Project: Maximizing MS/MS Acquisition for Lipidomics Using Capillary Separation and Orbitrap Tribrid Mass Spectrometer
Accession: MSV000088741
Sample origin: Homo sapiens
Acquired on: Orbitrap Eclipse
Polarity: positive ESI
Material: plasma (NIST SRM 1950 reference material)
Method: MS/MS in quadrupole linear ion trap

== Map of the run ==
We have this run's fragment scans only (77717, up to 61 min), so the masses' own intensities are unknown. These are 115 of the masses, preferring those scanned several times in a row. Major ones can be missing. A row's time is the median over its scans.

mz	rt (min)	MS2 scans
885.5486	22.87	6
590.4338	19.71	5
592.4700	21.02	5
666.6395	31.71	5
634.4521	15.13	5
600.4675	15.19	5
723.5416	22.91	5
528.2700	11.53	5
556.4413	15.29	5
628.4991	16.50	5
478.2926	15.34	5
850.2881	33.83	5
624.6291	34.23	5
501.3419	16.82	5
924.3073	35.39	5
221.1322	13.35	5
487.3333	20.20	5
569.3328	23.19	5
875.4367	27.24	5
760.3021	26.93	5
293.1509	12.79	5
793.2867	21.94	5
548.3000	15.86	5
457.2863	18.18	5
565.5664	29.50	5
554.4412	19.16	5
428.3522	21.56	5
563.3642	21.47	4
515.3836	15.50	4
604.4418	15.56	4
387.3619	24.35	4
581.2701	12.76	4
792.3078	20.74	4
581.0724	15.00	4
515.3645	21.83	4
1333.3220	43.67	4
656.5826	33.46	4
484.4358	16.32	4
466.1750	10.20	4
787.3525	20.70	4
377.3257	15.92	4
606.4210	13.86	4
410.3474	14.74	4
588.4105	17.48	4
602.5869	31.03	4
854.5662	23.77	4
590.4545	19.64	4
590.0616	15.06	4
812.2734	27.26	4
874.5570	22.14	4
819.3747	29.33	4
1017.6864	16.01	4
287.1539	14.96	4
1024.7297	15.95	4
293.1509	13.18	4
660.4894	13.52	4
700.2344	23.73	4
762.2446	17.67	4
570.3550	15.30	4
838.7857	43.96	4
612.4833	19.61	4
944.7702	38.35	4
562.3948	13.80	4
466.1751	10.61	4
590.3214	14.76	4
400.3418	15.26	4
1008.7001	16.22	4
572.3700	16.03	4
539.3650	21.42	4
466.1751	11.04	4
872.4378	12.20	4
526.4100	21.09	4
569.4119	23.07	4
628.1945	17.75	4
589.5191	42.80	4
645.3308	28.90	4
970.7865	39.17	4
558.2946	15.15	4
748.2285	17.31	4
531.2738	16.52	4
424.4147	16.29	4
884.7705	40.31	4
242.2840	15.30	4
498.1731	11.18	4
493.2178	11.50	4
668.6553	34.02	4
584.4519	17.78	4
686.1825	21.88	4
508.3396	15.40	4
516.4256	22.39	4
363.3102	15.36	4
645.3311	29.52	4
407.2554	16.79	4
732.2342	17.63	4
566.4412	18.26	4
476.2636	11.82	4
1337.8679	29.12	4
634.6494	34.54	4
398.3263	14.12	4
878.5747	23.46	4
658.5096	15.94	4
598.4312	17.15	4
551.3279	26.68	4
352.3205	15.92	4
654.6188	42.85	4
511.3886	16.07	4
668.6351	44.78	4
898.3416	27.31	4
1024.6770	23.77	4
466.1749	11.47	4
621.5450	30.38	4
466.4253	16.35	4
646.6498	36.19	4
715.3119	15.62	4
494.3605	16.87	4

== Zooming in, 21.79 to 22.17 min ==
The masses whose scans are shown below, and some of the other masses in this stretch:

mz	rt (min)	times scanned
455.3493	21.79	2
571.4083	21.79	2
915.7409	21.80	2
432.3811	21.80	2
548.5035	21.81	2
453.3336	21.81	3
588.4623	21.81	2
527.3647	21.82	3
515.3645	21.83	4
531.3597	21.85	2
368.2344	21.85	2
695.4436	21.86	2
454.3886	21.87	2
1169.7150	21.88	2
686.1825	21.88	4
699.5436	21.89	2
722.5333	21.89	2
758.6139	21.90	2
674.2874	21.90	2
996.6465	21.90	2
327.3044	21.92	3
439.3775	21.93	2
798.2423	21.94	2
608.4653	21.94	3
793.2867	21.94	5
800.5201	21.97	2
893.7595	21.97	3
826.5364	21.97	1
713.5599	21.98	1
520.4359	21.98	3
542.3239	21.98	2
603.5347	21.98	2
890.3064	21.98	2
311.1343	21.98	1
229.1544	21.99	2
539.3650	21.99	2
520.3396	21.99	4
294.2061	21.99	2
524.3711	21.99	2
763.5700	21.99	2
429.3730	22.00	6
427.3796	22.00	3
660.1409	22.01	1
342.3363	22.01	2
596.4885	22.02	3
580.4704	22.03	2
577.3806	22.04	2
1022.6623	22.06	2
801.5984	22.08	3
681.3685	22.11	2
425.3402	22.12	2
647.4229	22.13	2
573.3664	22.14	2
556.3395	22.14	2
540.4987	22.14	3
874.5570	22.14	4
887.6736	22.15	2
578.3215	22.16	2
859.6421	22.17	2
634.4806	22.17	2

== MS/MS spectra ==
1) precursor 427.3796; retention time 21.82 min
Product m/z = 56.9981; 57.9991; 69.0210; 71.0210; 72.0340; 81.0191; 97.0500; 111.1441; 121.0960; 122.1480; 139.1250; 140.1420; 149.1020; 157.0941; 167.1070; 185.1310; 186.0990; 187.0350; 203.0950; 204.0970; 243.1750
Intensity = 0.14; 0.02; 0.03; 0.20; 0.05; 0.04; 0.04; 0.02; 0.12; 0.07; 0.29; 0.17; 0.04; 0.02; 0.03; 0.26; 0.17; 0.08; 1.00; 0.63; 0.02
Tentative composition C26H51O4+. This scan alone may not settle the call. Some main peaks are unassigned, so the spectrum may be mixed.

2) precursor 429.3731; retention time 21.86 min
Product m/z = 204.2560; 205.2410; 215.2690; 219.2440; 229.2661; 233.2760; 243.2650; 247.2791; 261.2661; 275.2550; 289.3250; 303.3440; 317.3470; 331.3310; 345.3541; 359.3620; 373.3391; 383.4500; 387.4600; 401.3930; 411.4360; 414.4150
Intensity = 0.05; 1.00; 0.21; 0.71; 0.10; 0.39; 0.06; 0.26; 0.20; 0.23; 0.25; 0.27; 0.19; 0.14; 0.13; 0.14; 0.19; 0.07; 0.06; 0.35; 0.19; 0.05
Composition C29H49O2+; not identified further. This scan alone may not settle the call. Some main peaks are unassigned, so the spectrum may be mixed.

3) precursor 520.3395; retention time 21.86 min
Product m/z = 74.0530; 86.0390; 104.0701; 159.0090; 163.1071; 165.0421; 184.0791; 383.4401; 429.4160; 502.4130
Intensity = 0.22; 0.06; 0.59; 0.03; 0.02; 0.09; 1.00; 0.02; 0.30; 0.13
Tentative composition C26H51NO7P+. This scan alone may not settle the call. Some main peaks are unassigned, so the spectrum may be mixed.

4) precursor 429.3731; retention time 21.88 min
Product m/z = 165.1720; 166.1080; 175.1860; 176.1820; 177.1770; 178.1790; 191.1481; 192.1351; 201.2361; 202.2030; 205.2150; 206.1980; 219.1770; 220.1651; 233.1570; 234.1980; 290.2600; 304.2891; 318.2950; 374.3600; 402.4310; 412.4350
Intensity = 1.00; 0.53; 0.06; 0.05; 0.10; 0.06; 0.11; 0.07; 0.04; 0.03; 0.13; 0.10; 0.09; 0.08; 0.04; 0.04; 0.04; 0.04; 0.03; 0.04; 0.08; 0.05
Composition C29H49O2+; not identified further. This scan alone may not settle the call. Some main peaks are unassigned, so the spectrum may be mixed.

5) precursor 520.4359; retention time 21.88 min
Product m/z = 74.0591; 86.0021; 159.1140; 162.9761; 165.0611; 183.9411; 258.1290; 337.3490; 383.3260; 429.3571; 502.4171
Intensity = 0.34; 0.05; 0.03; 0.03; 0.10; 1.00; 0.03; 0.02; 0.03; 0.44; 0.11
Tentative composition C32H58NO4+.

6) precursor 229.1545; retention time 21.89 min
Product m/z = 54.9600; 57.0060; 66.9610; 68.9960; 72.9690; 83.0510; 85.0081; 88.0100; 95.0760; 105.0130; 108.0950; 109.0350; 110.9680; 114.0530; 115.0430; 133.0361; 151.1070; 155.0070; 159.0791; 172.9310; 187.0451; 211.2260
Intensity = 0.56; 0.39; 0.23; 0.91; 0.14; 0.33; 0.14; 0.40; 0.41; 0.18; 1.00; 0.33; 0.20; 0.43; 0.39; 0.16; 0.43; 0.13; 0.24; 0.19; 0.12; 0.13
Tentative composition C11H21N2O3+. This scan alone may not settle the call.

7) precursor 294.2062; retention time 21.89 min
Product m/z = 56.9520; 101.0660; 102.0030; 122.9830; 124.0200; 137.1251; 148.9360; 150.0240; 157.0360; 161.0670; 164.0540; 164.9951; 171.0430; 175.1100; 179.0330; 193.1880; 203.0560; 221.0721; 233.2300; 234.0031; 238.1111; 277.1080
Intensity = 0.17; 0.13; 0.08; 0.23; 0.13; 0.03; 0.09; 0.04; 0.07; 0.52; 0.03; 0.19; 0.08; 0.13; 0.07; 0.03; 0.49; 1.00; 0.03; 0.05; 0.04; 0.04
Tentative composition C17H28NO3+. Some main peaks are unassigned, so the spectrum may be mixed.

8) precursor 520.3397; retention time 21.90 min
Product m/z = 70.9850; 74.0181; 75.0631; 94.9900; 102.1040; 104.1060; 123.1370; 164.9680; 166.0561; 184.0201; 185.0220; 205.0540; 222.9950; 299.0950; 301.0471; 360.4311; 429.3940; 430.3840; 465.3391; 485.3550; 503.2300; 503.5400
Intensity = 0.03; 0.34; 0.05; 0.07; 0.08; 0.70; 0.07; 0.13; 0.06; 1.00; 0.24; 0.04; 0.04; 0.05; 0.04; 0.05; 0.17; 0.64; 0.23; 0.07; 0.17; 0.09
Composition C26H51NO7P+; not identified further. This scan alone may not settle the call. Some main peaks are unassigned, so the spectrum may be mixed.

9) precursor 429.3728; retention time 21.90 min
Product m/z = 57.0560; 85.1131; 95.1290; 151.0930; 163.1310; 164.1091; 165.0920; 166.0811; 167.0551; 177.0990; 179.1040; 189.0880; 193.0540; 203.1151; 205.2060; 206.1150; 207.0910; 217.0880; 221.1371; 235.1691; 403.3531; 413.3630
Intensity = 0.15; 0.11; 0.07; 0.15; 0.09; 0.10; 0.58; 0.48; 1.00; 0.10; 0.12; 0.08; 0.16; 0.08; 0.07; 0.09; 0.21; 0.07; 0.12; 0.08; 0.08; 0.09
Tentative composition C29H49O2+. This scan alone may not settle the call. Some main peaks are unassigned, so the spectrum may be mixed.

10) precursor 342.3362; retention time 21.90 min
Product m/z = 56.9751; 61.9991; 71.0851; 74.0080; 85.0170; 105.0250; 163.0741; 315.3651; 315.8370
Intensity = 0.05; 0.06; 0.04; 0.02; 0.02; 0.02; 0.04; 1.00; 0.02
Composition C21H44NO2+; not identified further. This scan alone may not settle the call. Some main peaks are unassigned, so the spectrum may be mixed.

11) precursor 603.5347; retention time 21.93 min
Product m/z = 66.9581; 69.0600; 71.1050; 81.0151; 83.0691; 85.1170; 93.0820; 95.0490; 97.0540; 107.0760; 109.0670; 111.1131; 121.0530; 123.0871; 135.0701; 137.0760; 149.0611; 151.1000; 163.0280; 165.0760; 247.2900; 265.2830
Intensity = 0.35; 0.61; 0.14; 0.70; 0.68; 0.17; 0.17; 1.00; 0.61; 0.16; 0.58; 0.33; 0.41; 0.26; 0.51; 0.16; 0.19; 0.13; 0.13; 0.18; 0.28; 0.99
Composition C39H71O4+; not identified further. This scan alone may not settle the call.

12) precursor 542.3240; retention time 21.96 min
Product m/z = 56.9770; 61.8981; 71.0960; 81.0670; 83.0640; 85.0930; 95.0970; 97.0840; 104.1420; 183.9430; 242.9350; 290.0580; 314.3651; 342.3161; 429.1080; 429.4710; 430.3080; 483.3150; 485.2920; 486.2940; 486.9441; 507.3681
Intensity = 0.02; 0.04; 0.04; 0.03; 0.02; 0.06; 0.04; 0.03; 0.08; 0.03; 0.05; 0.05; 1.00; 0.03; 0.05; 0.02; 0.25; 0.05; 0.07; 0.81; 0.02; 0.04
Tentative composition C28H49NO7P+.

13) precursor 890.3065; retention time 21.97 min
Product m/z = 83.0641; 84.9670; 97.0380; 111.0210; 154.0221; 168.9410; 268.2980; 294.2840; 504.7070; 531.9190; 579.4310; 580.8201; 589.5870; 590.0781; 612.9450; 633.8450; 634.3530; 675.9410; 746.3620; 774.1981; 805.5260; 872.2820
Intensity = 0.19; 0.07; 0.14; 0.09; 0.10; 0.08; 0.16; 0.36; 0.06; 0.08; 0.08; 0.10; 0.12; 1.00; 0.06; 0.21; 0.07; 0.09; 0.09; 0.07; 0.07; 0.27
Tentative composition C45H50ClN7NaO7S+.

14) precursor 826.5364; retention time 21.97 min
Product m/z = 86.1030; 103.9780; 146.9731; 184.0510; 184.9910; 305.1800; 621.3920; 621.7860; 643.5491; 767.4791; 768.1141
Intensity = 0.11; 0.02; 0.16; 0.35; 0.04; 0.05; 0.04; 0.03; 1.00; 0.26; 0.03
Composition C46H78NNaO8P+; not identified further. This scan alone may not settle the call.

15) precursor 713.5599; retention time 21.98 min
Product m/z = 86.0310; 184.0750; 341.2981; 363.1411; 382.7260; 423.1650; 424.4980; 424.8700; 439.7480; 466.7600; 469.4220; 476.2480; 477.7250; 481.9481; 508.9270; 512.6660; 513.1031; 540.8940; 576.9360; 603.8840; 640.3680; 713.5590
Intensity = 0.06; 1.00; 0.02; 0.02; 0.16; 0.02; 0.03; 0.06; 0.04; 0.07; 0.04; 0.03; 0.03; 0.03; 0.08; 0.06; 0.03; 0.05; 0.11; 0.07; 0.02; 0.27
Probably SM 35:3;O2, C40H77N2O6P, as [M+H]+.
Annotated peaks: m/z 184.0750 C12H10NO+ | m/z 713.5590 precursor

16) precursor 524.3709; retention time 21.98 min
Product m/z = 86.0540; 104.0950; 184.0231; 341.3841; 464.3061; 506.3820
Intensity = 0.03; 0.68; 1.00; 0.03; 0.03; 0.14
Tentative composition C26H55NO7P+. This scan alone may not settle the call.

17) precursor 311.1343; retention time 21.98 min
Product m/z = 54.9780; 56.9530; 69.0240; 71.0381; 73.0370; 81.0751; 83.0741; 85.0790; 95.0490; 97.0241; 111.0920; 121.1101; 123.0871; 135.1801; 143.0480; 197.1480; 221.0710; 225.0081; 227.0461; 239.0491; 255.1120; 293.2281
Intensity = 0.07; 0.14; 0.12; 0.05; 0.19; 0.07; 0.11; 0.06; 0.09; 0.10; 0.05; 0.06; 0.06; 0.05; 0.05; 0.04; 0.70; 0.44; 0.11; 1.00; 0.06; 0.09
Reads as siloxane background ion. This scan alone may not settle the call.

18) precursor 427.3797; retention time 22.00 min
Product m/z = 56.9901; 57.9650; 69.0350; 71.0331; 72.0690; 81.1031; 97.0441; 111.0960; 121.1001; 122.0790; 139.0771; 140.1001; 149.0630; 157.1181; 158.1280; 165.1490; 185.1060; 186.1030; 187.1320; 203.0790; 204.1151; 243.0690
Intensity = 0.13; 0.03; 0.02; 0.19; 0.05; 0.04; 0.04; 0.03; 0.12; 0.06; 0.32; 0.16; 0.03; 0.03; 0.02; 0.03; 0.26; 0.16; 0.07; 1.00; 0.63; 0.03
Tentative composition C26H51O4+. This scan alone may not settle the call. Some main peaks are unassigned, so the spectrum may be mixed.

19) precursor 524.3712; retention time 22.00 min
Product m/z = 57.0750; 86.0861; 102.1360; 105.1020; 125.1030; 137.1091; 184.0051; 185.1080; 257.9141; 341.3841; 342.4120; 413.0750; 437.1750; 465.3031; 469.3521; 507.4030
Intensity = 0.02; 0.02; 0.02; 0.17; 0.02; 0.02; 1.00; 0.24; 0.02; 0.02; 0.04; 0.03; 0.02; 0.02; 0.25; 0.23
Tentative composition C26H55NO7P+. Some main peaks are unassigned, so the spectrum may be mixed.

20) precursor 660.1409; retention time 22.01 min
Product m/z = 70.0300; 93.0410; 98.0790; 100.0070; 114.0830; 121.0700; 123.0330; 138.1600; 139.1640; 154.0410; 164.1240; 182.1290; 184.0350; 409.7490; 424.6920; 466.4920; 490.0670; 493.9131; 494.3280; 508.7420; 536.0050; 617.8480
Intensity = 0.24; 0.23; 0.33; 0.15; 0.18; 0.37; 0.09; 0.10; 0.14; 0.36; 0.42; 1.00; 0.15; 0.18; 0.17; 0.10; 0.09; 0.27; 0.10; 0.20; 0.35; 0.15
Ranked ion formulas (unconfirmed): C34H25F3N3O6S+, score 0.12. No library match.

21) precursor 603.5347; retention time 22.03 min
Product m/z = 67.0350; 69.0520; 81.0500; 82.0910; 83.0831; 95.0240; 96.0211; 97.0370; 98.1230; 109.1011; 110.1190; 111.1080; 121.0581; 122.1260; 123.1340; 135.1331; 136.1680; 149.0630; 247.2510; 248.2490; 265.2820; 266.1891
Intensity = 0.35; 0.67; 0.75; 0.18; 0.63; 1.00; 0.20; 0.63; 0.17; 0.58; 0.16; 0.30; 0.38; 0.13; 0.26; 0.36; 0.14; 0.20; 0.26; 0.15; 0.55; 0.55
Tentative composition C39H71O4+. Some main peaks are unassigned, so the spectrum may be mixed.

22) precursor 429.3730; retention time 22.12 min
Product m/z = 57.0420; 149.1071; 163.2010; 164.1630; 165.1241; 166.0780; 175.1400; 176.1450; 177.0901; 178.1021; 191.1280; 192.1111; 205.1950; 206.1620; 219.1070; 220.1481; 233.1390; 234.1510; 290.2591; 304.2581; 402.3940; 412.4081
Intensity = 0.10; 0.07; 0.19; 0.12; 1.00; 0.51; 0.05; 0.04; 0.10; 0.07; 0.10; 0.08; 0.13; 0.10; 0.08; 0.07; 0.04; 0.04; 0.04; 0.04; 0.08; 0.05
Tentative composition C29H49O2+. Some main peaks are unassigned, so the spectrum may be mixed.

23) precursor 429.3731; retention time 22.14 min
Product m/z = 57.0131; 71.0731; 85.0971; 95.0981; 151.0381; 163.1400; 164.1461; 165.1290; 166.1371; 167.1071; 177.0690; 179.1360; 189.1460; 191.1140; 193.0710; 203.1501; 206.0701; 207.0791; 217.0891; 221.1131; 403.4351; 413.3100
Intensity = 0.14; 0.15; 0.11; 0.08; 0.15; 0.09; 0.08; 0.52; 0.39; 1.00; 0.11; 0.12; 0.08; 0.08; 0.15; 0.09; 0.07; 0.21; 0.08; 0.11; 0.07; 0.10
Tentative composition C29H49O2+. Some main peaks are unassigned, so the spectrum may be mixed.

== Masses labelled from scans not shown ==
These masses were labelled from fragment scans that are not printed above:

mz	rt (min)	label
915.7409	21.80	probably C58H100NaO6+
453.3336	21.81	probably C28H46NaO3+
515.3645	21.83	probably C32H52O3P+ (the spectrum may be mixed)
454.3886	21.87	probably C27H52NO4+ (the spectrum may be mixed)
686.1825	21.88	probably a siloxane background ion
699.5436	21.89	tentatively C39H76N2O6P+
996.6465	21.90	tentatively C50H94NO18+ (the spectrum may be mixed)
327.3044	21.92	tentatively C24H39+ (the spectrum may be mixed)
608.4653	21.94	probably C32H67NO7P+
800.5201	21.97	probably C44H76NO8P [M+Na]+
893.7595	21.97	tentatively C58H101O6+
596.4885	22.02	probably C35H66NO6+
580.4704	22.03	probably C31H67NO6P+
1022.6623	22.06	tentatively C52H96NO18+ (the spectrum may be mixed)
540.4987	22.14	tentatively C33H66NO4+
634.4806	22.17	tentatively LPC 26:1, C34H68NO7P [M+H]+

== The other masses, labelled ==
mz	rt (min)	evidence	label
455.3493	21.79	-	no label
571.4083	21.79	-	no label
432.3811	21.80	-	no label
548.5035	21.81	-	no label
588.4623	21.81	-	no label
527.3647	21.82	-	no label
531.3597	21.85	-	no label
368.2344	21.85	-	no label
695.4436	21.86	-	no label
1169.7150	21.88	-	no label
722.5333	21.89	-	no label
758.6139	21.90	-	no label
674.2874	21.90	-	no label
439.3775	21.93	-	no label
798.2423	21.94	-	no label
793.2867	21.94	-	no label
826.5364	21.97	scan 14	probably C46H78NNaO8P+
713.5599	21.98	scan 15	likely SM 35:3;O2, C40H77N2O6P [M+H]+
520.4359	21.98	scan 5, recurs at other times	tentatively C32H58NO4+ (perhaps background, or a peak's tail)
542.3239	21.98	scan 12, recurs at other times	tentatively C28H49NO7P+ (perhaps background, or a peak's tail)
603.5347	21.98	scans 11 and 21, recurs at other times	probably C39H71O4+ (perhaps background, or a peak's tail)
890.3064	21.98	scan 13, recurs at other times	tentatively C45H50ClN7NaO7S+ (perhaps background, or a peak's tail)
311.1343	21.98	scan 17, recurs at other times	probably a siloxane background ion (perhaps background, or a peak's tail)
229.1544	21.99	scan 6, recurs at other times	tentatively C11H21N2O3+ (perhaps background, or a peak's tail)
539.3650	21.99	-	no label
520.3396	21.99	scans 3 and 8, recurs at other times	tentatively C26H51NO7P+ (the spectrum may be mixed) (perhaps background, or a peak's tail)
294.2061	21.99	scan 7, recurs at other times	tentatively C17H28NO3+ (the spectrum may be mixed) (perhaps background, or a peak's tail)
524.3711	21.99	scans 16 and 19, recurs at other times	tentatively C26H55NO7P+ (perhaps background, or a peak's tail)
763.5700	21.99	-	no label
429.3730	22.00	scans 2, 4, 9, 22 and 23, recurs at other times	probably C29H49O2+ (the spectrum may be mixed) (perhaps background, or a peak's tail)
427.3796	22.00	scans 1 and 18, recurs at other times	tentatively C26H51O4+ (the spectrum may be mixed) (perhaps background, or a peak's tail)
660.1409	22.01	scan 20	no label
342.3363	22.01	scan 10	probably C21H44NO2+ (the spectrum may be mixed)
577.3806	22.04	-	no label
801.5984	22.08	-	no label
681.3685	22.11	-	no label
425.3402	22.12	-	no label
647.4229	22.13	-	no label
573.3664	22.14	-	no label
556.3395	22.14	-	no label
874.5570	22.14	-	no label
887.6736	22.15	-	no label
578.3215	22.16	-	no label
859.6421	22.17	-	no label